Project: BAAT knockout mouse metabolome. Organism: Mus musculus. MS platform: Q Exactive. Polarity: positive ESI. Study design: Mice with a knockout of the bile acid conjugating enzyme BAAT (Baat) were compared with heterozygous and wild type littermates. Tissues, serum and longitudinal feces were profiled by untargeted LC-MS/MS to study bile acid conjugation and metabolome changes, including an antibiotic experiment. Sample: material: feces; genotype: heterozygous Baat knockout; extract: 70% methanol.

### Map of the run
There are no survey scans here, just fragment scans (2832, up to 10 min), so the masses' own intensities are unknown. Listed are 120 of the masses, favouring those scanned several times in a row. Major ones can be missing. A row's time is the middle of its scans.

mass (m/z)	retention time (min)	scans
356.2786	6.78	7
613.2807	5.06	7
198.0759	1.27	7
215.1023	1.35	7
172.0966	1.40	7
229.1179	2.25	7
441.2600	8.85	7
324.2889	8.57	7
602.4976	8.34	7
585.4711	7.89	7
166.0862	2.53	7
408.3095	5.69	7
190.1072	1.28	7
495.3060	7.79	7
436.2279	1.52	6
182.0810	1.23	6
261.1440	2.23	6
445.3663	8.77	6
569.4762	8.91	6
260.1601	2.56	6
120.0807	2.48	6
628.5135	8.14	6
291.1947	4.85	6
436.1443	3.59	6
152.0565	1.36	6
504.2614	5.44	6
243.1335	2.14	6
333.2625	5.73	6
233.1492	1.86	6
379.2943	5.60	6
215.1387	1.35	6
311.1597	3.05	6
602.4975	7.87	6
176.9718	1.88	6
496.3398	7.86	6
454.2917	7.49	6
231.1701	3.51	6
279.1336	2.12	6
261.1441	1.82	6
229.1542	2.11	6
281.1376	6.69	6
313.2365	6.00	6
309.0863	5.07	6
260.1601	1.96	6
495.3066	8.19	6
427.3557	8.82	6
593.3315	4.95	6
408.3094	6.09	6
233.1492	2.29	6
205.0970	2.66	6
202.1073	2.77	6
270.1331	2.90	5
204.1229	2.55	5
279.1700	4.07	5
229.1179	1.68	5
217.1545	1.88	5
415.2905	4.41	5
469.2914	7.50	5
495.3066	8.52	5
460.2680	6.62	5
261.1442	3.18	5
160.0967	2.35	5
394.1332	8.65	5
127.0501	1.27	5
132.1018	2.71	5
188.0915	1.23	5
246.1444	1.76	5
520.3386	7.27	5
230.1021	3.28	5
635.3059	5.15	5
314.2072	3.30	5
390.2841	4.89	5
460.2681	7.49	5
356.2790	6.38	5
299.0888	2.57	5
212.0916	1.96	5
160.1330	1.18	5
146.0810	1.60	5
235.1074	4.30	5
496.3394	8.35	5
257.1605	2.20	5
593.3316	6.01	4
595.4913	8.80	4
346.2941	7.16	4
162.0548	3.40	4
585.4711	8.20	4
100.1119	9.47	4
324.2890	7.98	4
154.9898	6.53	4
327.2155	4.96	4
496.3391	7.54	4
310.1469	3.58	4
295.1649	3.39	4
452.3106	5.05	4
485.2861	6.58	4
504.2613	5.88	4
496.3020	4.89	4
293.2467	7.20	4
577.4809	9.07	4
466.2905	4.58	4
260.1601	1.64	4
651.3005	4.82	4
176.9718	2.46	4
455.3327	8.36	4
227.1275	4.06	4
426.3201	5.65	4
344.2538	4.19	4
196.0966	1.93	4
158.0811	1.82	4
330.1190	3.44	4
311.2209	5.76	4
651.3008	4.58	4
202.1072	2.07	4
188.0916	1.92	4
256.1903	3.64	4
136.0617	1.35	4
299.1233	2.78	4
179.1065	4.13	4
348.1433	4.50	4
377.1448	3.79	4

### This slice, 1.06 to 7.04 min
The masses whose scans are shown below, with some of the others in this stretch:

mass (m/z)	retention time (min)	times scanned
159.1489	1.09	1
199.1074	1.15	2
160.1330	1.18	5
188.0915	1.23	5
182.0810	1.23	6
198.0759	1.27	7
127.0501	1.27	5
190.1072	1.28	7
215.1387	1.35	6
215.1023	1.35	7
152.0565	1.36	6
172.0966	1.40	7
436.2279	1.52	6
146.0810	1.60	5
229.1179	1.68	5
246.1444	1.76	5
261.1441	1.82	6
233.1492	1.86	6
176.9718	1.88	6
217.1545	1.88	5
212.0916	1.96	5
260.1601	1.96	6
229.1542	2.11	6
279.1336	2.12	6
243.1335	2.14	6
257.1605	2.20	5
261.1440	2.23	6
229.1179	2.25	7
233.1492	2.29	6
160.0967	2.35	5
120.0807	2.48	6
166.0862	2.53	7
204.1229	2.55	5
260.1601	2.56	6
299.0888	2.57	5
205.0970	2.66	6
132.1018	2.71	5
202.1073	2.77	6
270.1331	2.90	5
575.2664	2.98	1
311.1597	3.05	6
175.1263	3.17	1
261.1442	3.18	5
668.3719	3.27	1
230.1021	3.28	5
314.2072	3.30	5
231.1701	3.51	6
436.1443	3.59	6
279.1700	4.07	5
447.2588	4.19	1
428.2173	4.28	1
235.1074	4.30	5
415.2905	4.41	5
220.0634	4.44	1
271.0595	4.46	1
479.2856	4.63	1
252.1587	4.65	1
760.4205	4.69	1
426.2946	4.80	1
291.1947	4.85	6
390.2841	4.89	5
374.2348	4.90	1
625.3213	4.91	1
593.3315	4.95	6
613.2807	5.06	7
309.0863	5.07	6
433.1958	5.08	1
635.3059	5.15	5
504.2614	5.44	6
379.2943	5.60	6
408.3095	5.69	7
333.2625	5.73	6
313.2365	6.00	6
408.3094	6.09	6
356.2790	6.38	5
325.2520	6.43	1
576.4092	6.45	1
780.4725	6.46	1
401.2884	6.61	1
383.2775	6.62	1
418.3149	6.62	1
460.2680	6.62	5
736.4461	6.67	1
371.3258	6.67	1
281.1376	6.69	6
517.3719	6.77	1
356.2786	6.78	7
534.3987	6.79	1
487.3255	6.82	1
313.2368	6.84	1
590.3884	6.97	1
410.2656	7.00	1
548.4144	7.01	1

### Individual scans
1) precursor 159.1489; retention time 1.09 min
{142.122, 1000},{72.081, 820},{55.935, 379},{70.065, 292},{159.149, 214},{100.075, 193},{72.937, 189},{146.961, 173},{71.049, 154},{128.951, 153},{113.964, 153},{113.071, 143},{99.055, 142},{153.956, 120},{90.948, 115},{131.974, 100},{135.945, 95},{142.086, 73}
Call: Likely formula C8H18N2O ([M+H]+, ion C8H19N2O+).

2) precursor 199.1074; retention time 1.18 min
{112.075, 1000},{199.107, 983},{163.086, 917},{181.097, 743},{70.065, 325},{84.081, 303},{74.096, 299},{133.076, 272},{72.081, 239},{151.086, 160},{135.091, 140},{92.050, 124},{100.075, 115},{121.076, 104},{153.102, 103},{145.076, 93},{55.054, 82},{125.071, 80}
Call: Mass differences fit H2O to 181.097, 2 H2O to 163.086, CH2O2 + H2O to 135.091, C5H7NO3 to 70.065. Likely formula C9H14N2O3 ([M+H]+, ion C9H15N2O3+). A better scan would help confirm this.
Candidates for C9H14N2O3 [M+H]+, with the chance of each:
0.17 2-Methyl-3-(2',3',4'-trihydroxybutyl)pyrazine, Cc1nccnc1CC(O)C(O)CO
0.04 OCCc1cnc(CCO)c(CO)n1 (in silico)
0.03 4-(6-methylpyrazin-2-yl)butane-1,2,3-triol, Cc1cncc(CC(O)C(O)CO)n1
0.76 something else

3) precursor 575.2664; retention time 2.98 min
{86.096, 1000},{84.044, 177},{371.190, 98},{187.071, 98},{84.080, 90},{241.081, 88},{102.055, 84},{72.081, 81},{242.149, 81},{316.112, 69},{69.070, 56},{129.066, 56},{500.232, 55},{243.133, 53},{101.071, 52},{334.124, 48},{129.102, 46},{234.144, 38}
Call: Likely formula C23H38N6O11 ([M+H]+, ion C23H39N6O11+). Likely class: Polypeptides.

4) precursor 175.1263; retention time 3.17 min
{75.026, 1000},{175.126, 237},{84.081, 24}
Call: Likely formula C8H18N2S ([M+H]+, ion C8H19N2S+).

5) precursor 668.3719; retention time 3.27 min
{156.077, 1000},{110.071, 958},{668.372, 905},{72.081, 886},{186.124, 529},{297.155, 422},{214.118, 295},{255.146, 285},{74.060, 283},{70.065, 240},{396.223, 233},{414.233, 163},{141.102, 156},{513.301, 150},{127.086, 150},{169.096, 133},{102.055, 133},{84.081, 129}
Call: Likely formula C29H49N9O9 ([M+H]+, ion C29H50N9O9+).
Candidates for C29H49N9O9 [M+H]+, with the chance of each:
0.15 CC(C)C(NC(=O)C(N)CC(N)=O)C(=O)NC(C(=O)NC(C(=O)NC(C(=O)NC(Cc1cnc[nH]1)C(=O)O)C(C)C)C(C)C)C(C)O (in silico)
0.85 something else

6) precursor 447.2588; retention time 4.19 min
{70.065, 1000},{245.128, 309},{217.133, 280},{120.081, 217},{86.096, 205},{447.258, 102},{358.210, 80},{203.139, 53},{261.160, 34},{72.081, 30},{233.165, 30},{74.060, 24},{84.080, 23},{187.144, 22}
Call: Likely formula C23H34N4O5 ([M+H]+, ion C23H35N4O5+). Likely class: Polypeptides.
Candidates for C23H34N4O5 [M+H]+, with the chance of each:
0.08 CC(C)CC(NC(=O)C(Cc1ccccc1)NC(=O)C1CCCN1)C(=O)NC(C)C(=O)O (in silico)
0.07 CCC(C)C(NC(=O)C(Cc1ccccc1)NC(=O)C1CCCN1)C(=O)NC(C)C(=O)O (in silico)
0.85 something else

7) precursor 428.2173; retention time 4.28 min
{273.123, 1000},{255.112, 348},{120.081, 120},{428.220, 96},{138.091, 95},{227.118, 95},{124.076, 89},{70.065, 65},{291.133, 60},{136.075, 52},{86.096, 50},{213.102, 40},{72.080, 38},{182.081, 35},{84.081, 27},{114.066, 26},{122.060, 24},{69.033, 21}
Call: The ion is C23H30N3O5+.

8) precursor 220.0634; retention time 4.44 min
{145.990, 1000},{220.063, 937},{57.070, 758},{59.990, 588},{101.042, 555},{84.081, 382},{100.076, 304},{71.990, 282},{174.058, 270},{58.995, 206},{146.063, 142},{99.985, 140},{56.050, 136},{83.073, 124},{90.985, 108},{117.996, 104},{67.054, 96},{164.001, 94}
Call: Likely formula C8H13NO4S ([M+H]+, ion C8H14NO4S+).

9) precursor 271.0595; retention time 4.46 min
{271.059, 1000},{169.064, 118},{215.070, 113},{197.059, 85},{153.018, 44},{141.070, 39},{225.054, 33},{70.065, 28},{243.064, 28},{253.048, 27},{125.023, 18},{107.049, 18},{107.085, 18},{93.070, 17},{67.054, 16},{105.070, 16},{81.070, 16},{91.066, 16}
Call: The ion is best explained as C15H11O5+.

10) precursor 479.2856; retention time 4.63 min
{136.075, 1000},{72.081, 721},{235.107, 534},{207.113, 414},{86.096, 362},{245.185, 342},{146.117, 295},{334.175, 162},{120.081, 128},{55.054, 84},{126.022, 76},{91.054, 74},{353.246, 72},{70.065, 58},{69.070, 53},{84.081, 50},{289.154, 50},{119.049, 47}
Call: Likely formula C24H38N4O6 ([M+H]+, ion C24H39N4O6+). Likely class: Polypeptides.

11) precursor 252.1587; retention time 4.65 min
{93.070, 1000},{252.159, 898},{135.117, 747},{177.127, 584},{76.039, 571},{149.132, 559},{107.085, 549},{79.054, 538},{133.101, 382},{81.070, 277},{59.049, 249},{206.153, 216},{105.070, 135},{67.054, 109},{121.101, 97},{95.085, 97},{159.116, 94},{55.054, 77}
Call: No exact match. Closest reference: Dihydrojasmonic Acid, CCCCCC1C(=O)CCC1CC(=O)O ([M+H-H2O]+ 195.1380), shifted by +57.0215 (+C2H3NO). (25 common, 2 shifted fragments) That gives C14H22NO3+. Probably a glycine residue added; the site is not known. The link is tentative.

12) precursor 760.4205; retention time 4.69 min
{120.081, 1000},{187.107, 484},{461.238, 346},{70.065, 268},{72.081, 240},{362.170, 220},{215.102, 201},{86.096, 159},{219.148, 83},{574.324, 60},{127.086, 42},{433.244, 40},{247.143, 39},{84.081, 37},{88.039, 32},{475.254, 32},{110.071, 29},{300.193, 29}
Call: Likely formula C37H57N7O10 ([M+H]+, ion C37H58N7O10+).

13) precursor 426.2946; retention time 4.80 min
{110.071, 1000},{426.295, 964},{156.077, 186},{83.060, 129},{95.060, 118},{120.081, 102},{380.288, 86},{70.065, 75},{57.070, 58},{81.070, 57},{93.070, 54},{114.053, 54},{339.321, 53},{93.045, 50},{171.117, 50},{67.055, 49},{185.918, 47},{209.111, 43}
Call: Fragments with one fitting formula: 156.077 C6H10N3O2+, 120.081 C8H10N+, 110.071 C5H8N3+, 95.060 C5H7N2+, 83.060 C4H7N2+. Formula candidates: C22H40N3O5+ 0.80. Top candidate: [M+H]+ of C22H39N3O5. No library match.

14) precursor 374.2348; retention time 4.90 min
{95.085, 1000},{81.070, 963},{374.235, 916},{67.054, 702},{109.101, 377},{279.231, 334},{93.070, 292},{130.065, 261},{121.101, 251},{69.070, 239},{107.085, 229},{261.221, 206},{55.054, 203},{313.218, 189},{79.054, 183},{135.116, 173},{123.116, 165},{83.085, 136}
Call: Ion C19H36NO4S+; neutral C19H35NO4S, RDBE 3; structure open.

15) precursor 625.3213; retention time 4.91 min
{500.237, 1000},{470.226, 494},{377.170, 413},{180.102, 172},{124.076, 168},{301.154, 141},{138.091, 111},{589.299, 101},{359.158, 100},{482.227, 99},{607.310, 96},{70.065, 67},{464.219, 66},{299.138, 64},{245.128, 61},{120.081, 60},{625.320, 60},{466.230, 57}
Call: Likely formula C33H44N4O8 ([M+H]+, ion C33H45N4O8+). Likely class: Tetrapyrroles and derivatives.

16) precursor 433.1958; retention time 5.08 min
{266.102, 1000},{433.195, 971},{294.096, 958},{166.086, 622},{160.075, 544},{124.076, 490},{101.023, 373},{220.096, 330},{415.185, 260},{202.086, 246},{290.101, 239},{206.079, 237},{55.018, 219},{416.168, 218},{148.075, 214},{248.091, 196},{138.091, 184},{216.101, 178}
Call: The ion is C22H29N2O7+.

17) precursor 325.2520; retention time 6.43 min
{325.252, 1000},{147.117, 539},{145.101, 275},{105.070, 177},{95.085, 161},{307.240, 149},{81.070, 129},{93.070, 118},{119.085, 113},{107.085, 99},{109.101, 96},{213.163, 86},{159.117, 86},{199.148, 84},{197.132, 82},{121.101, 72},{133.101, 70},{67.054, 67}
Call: The ion is C23H33O+.

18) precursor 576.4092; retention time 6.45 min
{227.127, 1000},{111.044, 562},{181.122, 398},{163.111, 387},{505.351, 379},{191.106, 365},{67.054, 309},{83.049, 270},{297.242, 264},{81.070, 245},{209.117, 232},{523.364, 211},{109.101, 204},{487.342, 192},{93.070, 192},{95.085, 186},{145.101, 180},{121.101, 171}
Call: Likely formula C30H54O9 ([M+NH4]+, ion C30H58NO9+).

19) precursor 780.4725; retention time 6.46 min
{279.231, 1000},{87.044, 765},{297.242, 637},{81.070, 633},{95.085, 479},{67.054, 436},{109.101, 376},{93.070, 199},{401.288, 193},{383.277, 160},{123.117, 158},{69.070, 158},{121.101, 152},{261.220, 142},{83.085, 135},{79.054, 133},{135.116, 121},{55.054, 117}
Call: Fragments with one fitting formula: 109.101 C8H13+, 95.085 C7H11+, 87.044 C4H7O2+, 81.070 C6H9+, 67.054 C5H7+. No confident formula. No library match.

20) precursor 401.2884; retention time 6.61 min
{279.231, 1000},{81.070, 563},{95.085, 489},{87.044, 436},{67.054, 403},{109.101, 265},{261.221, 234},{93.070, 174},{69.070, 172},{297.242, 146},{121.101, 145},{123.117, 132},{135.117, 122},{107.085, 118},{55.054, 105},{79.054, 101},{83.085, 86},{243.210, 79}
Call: Ion formula probably C22H41O6+.

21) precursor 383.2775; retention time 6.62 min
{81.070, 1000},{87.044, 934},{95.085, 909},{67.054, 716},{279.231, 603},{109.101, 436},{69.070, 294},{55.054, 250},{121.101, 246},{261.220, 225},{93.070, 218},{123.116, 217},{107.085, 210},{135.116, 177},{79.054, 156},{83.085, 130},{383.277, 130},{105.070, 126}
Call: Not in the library, but it fragments like MG 18:3 offset by +30.0106 = +CH2O. (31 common, 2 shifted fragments) So [M+H]+ of C22H38O5. Treat the relationship as a lead only.

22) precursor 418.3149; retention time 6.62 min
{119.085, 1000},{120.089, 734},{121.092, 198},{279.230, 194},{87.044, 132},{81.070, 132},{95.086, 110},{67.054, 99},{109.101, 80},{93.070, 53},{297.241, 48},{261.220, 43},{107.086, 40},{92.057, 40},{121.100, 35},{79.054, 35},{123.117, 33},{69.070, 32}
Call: Fragments with one fitting formula: 119.085 C9H11+, 95.086 C7H11+, 87.044 C4H7O2+, 81.070 C6H9+, 67.054 C5H7+. No confident formula. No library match.

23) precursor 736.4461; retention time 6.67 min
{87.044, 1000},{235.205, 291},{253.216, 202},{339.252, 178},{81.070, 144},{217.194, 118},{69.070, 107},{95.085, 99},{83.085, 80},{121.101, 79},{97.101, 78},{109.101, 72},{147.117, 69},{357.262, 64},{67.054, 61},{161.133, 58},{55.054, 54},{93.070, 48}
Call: Fragments with one fitting formula: 95.085 C7H11+, 87.044 C4H7O2+, 83.085 C6H11+, 81.070 C6H9+, 69.070 C5H9+. Formula candidates: C36H66NO14+ 0.61. Top candidate: [M+NH4]+ of C36H62O14. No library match.

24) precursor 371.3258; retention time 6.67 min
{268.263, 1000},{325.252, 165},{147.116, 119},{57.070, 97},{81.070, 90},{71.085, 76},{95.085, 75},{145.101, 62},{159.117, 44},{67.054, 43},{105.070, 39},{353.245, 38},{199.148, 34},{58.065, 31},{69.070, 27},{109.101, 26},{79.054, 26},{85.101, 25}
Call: Formula C21H43N2O3, ion [M]+. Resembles Myristamidopropyl betaine (CCCCCCCCCCCCCC(=O)NCCC[N+](C)(C)CC(=O)O) but not peak for peak; possibly an isomer. Branching and double-bond position are not determined by this spectrum.

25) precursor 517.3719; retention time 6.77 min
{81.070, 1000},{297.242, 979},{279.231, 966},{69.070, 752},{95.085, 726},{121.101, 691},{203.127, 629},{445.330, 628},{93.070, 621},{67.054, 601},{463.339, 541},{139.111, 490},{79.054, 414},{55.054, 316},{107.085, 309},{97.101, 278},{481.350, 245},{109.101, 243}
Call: Likely formula C28H52O8 ([M+H]+, ion C28H53O8+). Likely class: Fatty Acyls.

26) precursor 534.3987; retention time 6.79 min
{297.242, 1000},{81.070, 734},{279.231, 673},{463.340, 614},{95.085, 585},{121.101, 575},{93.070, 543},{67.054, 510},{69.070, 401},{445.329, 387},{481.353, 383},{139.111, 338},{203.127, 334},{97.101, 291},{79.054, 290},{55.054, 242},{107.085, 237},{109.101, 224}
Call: Appears at about the same time as scan 25, and together they fit one molecule, C28H52O8, as [M+H]+ there and [M+NH4]+ here. That would make the ion C28H56NO8+.

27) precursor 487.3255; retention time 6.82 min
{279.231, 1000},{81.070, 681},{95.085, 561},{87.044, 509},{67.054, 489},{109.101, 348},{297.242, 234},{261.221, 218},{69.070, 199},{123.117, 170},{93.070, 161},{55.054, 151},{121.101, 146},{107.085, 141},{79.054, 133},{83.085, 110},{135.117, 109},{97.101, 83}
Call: Best formula C26H46O8 as [M+H]+; not identified further.

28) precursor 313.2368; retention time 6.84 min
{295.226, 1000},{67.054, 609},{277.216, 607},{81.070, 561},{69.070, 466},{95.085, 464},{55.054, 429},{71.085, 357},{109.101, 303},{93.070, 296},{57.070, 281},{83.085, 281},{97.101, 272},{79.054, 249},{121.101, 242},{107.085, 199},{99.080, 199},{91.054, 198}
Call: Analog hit: 16-hydroxypalmitic acid | O=C(O)CCCCCCCCCCCCCCCO | [M+H-H2O]+ | delta +58.0055 | +C2H2O2. 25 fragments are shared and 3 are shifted. Ion formula C18H33O4+. The scaffold is a hypothesis.

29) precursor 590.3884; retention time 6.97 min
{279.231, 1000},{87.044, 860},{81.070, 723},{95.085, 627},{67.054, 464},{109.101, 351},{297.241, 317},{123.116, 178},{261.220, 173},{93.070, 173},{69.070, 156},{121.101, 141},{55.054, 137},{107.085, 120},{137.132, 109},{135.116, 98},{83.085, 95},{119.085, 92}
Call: Likely formula C30H52O10 ([M+NH4]+, ion C30H56NO10+).

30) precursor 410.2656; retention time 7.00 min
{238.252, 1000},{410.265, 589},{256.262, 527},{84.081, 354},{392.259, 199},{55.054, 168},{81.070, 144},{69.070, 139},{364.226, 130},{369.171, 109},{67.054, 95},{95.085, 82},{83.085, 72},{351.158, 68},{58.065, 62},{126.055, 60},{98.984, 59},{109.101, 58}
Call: Level 3: related to LPE O-16:1, with -C2H4 (-28.0313 Da). 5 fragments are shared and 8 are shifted. Likely C19H40NO6P, observed as [M+H]+. The link is tentative.

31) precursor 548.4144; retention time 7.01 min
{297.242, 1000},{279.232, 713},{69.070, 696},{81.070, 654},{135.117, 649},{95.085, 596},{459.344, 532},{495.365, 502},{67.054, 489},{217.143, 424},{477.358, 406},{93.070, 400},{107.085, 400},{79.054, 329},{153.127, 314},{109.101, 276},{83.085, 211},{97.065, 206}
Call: Likely formula C29H54O8 ([M+NH4]+, ion C29H58NO8+).

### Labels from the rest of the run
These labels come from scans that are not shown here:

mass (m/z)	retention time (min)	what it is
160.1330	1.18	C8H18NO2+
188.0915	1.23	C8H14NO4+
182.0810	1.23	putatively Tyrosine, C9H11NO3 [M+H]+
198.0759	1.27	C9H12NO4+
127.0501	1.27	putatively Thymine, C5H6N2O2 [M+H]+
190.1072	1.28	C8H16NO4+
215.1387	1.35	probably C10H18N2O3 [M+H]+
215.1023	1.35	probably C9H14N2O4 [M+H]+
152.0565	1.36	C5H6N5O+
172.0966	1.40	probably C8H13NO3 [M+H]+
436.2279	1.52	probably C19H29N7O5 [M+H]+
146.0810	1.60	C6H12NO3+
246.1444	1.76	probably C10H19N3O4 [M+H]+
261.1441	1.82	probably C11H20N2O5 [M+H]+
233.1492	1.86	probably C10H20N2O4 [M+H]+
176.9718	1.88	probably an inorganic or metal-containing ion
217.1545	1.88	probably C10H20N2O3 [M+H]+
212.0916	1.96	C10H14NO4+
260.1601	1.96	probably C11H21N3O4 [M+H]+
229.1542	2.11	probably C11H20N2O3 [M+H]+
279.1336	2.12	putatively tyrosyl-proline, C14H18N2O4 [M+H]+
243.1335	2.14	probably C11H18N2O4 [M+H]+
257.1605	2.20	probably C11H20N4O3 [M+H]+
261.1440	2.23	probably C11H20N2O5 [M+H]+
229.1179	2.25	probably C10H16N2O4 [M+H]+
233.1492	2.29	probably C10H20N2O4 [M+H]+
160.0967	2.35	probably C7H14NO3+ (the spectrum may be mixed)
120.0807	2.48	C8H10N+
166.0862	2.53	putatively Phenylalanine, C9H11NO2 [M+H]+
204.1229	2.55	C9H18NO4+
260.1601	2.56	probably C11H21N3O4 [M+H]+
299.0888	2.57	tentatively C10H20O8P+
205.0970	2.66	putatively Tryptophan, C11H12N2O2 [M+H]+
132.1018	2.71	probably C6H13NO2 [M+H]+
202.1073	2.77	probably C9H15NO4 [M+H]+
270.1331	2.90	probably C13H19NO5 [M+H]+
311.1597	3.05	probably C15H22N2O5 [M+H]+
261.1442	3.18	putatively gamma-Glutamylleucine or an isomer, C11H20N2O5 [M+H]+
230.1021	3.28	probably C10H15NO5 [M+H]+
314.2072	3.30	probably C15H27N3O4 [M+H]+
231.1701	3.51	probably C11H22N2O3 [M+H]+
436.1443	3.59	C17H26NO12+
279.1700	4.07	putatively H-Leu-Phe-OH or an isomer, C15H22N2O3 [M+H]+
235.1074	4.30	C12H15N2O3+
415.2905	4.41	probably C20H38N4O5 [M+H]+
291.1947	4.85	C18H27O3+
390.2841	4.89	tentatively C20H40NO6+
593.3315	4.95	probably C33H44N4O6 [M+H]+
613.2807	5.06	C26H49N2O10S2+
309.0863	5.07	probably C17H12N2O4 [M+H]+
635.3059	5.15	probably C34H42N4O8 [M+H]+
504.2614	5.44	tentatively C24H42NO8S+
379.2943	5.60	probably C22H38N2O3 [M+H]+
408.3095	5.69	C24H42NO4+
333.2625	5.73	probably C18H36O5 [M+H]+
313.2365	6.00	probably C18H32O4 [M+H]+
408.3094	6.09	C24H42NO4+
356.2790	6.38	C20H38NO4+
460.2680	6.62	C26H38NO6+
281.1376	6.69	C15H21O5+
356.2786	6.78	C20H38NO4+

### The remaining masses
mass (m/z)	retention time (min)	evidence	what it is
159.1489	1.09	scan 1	probably C8H18N2O [M+H]+
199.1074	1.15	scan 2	probably C9H14N2O3 [M+H]+
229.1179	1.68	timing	probably [M+H-NH3]+ of the molecule that gives 246.1444 (C10H19N3O4)
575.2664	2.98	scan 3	probably C23H38N6O11 [M+H]+
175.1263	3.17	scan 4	probably C8H18N2S [M+H]+
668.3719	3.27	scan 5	probably C29H49N9O9 [M+H]+
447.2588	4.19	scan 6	probably C23H34N4O5 [M+H]+
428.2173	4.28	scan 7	C23H30N3O5+
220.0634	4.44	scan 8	probably C8H13NO4S [M+H]+
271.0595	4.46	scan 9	C15H11O5+
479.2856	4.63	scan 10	probably C24H38N4O6 [M+H]+
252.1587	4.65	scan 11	C14H22NO3+
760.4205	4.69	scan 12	probably C37H57N7O10 [M+H]+
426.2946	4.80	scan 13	unknown
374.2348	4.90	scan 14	C19H36NO4S+
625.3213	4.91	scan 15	probably C33H44N4O8 [M+H]+
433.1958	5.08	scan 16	C22H29N2O7+
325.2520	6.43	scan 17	C23H33O+
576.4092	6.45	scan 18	probably C30H54O9 [M+NH4]+
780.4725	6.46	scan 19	unknown
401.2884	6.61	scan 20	tentatively C22H41O6+
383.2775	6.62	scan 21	probably C22H38O5 [M+H]+
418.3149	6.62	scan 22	unknown
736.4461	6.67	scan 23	unknown
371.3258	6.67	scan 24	tentatively Myristamidopropyl betaine or an isomer, C21H43N2O3 [M]+, usually a lab contaminant
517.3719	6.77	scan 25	probably C28H52O8 [M+H]+
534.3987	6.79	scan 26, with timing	probably [M+NH4]+ of the molecule that gives 517.3719 (C28H52O8)
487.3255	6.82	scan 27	probably C26H46O8 [M+H]+
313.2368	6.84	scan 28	C18H33O4+
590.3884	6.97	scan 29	probably C30H52O10 [M+NH4]+
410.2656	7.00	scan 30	probably C19H40NO6P [M+H]+
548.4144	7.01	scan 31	probably C29H54O8 [M+NH4]+

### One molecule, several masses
- At 1.76 min, 2 masses probably come from one molecule, C10H19N3O4: 246.1444 [M+H]+ and 229.1179 [M+H-NH3]+.
- At 6.77 min, 2 masses probably come from one molecule, C28H52O8: 517.3719 [M+H]+ and 534.3987 [M+NH4]+.